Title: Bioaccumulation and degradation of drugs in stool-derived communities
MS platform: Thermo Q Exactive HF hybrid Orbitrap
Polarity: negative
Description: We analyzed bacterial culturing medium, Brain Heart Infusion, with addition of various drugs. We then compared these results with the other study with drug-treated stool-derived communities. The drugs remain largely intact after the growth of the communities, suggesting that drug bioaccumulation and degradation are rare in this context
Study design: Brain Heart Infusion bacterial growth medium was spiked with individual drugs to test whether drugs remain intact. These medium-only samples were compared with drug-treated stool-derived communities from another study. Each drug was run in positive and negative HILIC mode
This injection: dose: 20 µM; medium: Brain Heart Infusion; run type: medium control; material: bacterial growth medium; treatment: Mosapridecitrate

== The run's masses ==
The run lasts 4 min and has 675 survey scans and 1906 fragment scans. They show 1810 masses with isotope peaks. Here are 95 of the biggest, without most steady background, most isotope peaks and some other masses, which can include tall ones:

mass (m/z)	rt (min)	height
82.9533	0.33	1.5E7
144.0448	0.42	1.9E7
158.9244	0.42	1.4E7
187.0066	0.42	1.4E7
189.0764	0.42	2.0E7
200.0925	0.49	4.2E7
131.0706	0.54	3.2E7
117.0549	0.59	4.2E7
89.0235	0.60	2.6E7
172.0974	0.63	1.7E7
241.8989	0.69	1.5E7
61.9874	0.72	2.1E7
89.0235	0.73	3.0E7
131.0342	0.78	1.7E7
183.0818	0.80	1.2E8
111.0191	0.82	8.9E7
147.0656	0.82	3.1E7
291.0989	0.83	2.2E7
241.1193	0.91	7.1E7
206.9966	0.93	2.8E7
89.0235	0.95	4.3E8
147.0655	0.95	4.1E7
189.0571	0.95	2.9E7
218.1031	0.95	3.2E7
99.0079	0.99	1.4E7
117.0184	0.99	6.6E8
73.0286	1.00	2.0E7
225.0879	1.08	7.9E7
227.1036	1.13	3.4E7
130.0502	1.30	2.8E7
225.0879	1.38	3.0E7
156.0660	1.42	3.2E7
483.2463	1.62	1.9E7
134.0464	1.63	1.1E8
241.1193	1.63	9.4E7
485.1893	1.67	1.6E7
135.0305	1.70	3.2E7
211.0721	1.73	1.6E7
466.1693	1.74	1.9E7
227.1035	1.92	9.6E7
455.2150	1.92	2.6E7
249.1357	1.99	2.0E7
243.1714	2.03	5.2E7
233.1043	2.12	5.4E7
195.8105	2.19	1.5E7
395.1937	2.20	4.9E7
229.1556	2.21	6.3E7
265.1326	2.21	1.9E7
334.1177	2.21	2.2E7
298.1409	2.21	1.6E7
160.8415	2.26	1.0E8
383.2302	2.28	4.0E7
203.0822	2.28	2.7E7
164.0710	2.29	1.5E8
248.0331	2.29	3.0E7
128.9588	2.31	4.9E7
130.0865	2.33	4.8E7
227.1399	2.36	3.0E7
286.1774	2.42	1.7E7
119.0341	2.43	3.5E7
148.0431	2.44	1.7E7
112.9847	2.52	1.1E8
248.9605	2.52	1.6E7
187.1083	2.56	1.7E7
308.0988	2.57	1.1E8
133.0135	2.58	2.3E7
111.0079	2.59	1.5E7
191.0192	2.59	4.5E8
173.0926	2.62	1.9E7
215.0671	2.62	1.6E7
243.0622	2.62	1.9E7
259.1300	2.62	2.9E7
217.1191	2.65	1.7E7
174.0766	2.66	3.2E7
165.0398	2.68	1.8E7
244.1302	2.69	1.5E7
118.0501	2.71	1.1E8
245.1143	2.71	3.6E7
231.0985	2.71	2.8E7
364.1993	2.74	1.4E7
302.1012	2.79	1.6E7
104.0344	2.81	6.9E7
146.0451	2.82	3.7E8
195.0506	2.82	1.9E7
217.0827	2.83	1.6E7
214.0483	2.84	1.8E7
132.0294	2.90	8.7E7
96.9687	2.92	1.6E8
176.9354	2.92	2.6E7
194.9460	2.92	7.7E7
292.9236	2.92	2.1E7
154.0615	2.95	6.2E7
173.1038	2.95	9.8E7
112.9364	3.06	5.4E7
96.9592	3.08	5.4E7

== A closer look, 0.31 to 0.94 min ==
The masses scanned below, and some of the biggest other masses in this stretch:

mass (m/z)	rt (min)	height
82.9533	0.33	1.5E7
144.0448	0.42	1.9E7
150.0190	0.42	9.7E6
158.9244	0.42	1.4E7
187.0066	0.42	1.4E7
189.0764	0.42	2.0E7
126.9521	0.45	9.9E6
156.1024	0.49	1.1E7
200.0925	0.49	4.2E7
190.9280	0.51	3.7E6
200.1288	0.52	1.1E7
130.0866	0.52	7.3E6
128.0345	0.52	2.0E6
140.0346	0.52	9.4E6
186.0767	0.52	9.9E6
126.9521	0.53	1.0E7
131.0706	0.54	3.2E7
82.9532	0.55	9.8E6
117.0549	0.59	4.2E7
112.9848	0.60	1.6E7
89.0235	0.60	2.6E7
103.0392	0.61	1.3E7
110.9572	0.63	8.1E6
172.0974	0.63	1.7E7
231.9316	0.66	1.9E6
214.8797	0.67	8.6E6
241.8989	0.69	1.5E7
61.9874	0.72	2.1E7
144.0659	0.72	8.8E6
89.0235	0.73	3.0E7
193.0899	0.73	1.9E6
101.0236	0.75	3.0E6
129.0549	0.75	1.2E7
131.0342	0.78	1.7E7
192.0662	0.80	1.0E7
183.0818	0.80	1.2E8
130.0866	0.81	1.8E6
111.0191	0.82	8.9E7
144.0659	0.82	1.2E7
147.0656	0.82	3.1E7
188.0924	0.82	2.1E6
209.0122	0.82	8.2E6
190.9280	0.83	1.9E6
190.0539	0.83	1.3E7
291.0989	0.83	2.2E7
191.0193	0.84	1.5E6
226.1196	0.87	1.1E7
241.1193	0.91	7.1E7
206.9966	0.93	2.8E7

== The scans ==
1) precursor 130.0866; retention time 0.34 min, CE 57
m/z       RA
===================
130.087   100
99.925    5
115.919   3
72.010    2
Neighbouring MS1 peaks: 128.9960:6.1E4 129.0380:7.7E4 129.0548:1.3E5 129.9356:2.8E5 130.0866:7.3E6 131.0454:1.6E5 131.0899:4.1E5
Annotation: Ion formula probably C6H12NO2-.

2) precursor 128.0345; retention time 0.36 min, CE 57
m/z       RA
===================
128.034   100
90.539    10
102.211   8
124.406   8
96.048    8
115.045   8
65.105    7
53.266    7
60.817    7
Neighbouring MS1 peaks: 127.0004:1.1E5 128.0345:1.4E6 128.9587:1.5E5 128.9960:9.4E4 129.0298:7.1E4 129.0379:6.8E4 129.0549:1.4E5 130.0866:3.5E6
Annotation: Ion formula C5H6NO3-; adduct and structure open. A better scan would help confirm this.

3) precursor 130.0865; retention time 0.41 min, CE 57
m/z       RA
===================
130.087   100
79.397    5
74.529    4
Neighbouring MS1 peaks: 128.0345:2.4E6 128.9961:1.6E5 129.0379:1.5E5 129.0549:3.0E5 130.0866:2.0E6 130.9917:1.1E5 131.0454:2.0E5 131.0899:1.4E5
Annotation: Ion formula probably C6H12NO2-. A better scan would help confirm this.

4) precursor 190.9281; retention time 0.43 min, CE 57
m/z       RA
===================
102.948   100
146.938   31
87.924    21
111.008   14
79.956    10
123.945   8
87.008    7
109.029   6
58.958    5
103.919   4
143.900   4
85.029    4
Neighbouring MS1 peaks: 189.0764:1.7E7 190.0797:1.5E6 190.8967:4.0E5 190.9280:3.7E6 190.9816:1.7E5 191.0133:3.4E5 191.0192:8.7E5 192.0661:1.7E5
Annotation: Reads as inorganic or metal-containing ion.

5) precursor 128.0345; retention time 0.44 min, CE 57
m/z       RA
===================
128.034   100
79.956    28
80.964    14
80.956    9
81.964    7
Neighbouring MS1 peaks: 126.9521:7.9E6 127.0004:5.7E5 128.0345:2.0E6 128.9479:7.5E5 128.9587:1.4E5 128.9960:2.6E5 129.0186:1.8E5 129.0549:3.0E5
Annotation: Ion formula probably C5H6NO3-.

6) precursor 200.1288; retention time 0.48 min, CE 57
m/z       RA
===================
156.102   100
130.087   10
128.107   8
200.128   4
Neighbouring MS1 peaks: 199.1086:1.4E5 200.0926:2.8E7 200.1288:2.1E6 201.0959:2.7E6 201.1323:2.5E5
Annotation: Ion C10H18NO3-, likely [M-H]- of C10H19NO3; structure open. Class: Carboxylic acids and derivatives. The spectrum may be mixed.
Fragment ions: 128.107 C7H14NO- (C3H4O2 lost) | 130.087 C6H12NO2- (C4H6O lost) | 156.102 C8H14NO2- (C2H4O lost) | 200.128 C10H18NO3- (precursor)

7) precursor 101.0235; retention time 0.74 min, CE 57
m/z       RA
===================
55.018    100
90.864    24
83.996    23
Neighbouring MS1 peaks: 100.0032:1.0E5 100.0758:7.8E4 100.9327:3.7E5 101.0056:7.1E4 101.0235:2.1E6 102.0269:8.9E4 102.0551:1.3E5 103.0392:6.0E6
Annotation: Ion formula probably C4H5O3-.
Fragment ions: 55.018 C3H3O- (CH2O2 lost)

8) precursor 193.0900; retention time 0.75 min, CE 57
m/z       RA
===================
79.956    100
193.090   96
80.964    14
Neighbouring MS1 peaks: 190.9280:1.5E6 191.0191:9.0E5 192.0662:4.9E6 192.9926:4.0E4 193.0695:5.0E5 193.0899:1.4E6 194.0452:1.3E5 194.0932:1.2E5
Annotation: Ion C8H17O3S-, likely [M-H]- of C8H18O3S; structure open.
Possible structures for C8H18O3S [M-H]- (probability): octane-1-sulfonic acid, CCCCCCCCS(=O)(=O)O (0.21) | none of these (0.79)
Fragment ions: 80.964 HO3S- | 193.090 C8H17O3S- (precursor)

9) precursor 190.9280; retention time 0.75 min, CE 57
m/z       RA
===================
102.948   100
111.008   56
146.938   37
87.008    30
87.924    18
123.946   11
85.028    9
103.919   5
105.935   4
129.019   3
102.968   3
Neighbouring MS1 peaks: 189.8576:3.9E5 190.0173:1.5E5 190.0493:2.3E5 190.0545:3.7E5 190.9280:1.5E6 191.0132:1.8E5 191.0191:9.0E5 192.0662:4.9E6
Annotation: Reads as inorganic or metal-containing ion.

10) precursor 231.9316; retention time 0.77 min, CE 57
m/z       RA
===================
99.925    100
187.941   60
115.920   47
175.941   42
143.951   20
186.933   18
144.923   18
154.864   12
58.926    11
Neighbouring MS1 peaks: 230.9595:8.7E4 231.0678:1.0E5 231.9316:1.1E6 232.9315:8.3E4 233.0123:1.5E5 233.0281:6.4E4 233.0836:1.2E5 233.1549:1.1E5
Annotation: Reads as inorganic or metal-containing ion.

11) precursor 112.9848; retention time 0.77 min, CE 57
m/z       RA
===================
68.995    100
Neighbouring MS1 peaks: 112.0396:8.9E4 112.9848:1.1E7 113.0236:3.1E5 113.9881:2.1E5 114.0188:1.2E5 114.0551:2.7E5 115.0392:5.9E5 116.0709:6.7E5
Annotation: Tentatively Trifluoroacetic acid, O=C(O)C(F)(F)F (C2HF3O2, [M-H]-).
Possible structures for C2HF3O2 [M-H]- (probability): Trifluoroacetic acid, O=C(O)C(F)(F)F (0.60) | none of these (0.40)
Fragment ions: 68.995 CF3- (CO2 lost)

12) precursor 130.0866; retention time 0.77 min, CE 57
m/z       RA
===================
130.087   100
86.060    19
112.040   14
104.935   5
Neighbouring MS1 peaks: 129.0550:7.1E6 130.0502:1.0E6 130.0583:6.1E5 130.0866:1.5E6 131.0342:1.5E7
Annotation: Ion formula probably C6H12NO2-. The spectrum may be mixed.

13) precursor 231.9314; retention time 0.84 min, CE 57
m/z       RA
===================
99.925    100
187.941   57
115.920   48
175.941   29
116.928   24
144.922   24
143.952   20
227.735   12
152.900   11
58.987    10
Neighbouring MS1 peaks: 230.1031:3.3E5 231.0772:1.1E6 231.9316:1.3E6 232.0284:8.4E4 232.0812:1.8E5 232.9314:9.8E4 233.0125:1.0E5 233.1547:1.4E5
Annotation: Reads as inorganic or metal-containing ion.

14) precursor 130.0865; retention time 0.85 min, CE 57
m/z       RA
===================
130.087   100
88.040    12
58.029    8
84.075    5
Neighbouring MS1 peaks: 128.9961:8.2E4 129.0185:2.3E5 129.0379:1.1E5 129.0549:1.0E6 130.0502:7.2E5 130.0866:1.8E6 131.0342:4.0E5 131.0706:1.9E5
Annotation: Ion C6H12NO2-, likely [M-H]- of C6H13NO2; structure open. A better scan would help confirm this.
Possible structures for C6H13NO2 [M-H]- (probability): Leucine, CC(C)CC(N)C(=O)O (0.10) | Isoleucine, CCC(C)C(N)C(=O)O (0.03) | none of these (0.87)
Fragment ions: 58.029 C2H4NO- (C4H8O lost) | 88.040 C3H6NO2- (C3H6 lost) | 130.087 C6H12NO2- (precursor)

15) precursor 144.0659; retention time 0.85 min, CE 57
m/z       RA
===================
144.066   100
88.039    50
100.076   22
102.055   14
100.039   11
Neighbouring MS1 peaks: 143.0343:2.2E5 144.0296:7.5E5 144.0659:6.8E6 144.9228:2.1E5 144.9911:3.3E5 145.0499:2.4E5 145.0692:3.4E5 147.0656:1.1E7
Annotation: Ion formula probably C6H10NO3-.
Fragment ions: 88.039 C3H6NO2- (C3H4O lost) | 100.039 C4H6NO2- (C2H4O lost) | 100.076 C5H10NO- (CO2 lost) | 102.055 C4H8NO2- (C2H2O lost) | 144.066 C6H10NO3- (precursor)

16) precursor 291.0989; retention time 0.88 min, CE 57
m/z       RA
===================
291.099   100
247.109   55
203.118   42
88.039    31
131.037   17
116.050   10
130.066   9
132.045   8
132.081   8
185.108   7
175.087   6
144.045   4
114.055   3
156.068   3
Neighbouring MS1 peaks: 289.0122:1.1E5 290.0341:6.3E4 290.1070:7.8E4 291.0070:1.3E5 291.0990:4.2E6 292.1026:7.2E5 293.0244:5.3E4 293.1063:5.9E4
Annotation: Ion formula probably C14H15N2O5-.
Fragment ions: 88.039 C3H6NO2- | 114.055 C5H8NO2- | 116.050 C8H6N- | 130.066 C9H8N- | 132.045 C8H6NO- | 132.081 C9H10N- | 144.045 C9H6NO- | 175.087 C10H11N2O- | 185.108 C12H13N2- | 203.118 C12H15N2O- (C2O4 lost) | 247.109 C13H15N2O3- (CO2 lost) | 291.099 C14H15N2O5- (precursor)

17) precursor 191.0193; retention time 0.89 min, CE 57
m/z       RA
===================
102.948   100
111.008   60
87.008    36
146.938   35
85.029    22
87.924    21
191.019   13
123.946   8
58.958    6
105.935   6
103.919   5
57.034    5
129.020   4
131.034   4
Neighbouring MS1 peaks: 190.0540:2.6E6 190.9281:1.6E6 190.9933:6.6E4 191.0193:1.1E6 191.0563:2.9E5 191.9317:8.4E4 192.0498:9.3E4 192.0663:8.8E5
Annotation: Best structure, with high confidence: Citric acid, O=C(O)CC(O)(CC(=O)O)C(=O)O (C6H8O7, [M-H]-). Some main peaks are unassigned, so the spectrum may be mixed. The spectrum may be mixed.

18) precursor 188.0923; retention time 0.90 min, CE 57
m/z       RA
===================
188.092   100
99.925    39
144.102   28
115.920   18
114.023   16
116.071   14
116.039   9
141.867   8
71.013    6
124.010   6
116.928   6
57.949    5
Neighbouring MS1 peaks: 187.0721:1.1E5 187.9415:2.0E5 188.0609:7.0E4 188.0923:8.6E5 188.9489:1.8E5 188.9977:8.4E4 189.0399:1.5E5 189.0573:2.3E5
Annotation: Ion C8H14NO4-, likely [M-H]- of C8H15NO4; structure open.

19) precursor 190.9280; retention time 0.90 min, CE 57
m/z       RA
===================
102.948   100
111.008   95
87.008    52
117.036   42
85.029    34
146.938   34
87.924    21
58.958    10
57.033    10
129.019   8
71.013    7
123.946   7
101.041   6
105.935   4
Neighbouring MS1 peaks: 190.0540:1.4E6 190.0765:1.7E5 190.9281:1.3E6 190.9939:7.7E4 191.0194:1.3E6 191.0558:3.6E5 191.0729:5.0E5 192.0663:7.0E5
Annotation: Reads as inorganic or metal-containing ion. The spectrum may be mixed.

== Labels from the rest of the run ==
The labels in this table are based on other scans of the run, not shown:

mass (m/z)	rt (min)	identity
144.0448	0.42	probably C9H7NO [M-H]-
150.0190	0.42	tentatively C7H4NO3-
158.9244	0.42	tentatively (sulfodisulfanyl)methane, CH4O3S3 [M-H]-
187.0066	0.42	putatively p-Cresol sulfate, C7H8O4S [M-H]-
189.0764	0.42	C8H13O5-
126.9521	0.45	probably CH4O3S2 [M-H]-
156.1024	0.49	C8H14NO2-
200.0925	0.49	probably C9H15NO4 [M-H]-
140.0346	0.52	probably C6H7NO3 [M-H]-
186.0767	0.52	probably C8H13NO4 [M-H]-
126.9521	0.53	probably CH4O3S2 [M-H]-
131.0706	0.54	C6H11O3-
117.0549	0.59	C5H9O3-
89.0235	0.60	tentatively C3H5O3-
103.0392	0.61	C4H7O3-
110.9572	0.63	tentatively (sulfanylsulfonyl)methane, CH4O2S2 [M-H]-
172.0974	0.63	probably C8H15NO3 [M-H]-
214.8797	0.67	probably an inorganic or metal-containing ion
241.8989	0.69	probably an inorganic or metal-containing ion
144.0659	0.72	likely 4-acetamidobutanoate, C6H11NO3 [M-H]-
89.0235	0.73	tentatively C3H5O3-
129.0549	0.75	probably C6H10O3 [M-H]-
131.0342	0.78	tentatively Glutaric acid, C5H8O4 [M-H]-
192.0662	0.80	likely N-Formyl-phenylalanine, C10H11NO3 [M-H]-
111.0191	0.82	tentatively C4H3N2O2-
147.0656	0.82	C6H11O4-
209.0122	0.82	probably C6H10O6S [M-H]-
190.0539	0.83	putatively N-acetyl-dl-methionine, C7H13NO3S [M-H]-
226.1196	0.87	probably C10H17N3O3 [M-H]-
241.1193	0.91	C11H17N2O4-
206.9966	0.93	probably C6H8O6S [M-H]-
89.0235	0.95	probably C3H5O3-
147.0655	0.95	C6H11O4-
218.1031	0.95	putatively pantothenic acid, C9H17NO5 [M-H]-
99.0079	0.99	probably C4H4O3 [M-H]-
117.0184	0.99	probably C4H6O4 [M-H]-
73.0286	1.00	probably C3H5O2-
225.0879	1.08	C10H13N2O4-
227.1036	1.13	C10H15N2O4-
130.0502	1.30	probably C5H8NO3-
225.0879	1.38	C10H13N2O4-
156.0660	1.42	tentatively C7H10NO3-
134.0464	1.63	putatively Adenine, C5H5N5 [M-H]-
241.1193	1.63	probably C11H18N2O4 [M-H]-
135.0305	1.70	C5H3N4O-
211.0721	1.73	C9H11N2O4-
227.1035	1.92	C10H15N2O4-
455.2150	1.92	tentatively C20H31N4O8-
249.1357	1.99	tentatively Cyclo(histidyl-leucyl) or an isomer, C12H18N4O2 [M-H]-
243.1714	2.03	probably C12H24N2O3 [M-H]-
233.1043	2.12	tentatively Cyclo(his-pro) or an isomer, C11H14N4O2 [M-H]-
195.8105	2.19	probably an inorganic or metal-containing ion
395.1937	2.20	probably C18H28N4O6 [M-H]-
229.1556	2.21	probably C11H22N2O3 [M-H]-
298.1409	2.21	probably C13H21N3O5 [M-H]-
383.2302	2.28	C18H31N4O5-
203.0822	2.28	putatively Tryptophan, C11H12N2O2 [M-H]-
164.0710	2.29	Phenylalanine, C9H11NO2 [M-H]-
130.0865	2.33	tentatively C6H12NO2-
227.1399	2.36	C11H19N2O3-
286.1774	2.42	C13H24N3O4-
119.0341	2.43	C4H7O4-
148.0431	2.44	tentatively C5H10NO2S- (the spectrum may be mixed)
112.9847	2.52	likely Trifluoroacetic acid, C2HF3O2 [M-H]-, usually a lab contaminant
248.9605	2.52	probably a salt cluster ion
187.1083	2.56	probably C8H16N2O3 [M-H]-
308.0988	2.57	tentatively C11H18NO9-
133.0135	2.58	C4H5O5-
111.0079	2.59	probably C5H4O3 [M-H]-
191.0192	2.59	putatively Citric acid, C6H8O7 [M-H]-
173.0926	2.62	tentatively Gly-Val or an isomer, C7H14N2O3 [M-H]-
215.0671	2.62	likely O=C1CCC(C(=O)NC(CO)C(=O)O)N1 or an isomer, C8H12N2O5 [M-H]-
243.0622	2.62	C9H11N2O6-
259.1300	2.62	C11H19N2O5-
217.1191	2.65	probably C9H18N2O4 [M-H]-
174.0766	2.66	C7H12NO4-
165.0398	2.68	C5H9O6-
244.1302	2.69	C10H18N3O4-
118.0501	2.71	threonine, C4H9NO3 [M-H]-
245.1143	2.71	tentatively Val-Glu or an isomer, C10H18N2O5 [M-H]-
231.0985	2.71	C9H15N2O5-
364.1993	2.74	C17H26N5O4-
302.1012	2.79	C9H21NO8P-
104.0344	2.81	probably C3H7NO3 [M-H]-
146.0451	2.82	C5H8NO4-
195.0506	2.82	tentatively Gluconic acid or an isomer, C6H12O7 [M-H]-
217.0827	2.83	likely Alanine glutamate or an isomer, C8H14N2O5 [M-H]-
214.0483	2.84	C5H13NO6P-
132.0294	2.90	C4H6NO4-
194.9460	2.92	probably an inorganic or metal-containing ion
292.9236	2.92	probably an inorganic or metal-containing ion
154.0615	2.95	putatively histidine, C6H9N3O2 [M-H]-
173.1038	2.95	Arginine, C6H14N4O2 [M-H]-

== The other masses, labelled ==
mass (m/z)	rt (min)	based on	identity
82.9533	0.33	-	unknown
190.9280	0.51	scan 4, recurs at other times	probably an inorganic or metal-containing ion (perhaps background, or a peak's tail)
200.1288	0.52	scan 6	probably C10H19NO3 [M-H]- (the spectrum may be mixed)
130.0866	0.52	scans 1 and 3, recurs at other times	tentatively C6H12NO2- (perhaps background, or a peak's tail)
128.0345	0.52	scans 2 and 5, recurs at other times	probably C5H6NO3- (perhaps background, or a peak's tail)
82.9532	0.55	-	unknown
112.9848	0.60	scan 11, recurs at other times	tentatively Trifluoroacetic acid, C2HF3O2 [M-H]-, usually a lab contaminant (perhaps background, or a peak's tail)
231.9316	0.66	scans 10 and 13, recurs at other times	probably an inorganic or metal-containing ion (perhaps background, or a peak's tail)
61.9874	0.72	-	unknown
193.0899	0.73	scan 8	probably C8H18O3S [M-H]-
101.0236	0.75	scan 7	tentatively C4H5O3-
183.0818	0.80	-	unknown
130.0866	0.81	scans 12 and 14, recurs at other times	probably C6H13NO2 [M-H]- (perhaps background, or a peak's tail)
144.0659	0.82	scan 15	tentatively C6H10NO3-
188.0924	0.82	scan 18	probably C8H15NO4 [M-H]-
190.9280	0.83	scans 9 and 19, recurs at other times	probably an inorganic or metal-containing ion (perhaps background, or a peak's tail)
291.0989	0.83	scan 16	tentatively C14H15N2O5-
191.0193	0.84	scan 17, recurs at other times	likely Citric acid, C6H8O7 [M-H]- (the spectrum may be mixed) (perhaps background, or a peak's tail)
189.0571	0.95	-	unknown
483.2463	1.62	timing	probably [2M-H]- of the molecule that gives 241.1193 (C11H18N2O4)
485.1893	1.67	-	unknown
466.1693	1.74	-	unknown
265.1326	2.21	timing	probably [M+Cl]- of the molecule that gives 229.1556 (C11H22N2O3)
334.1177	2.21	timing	probably [M+Cl]- of the molecule that gives 298.1409 (C13H21N3O5)
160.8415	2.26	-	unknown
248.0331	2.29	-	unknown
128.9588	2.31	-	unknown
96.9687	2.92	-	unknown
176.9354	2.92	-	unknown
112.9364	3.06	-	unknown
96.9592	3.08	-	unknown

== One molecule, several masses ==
- At 1.63 min, 2 masses probably come from one molecule, C11H18N2O4: 241.1193 [M-H]- and 483.2463 [2M-H]-.
- At 2.21 min, 2 masses probably come from one molecule, C11H22N2O3: 229.1556 [M-H]- and 265.1326 [M+Cl]-.
- At 2.21 min, 2 masses probably come from one molecule, C13H21N3O5: 298.1409 [M-H]- and 334.1177 [M+Cl]-.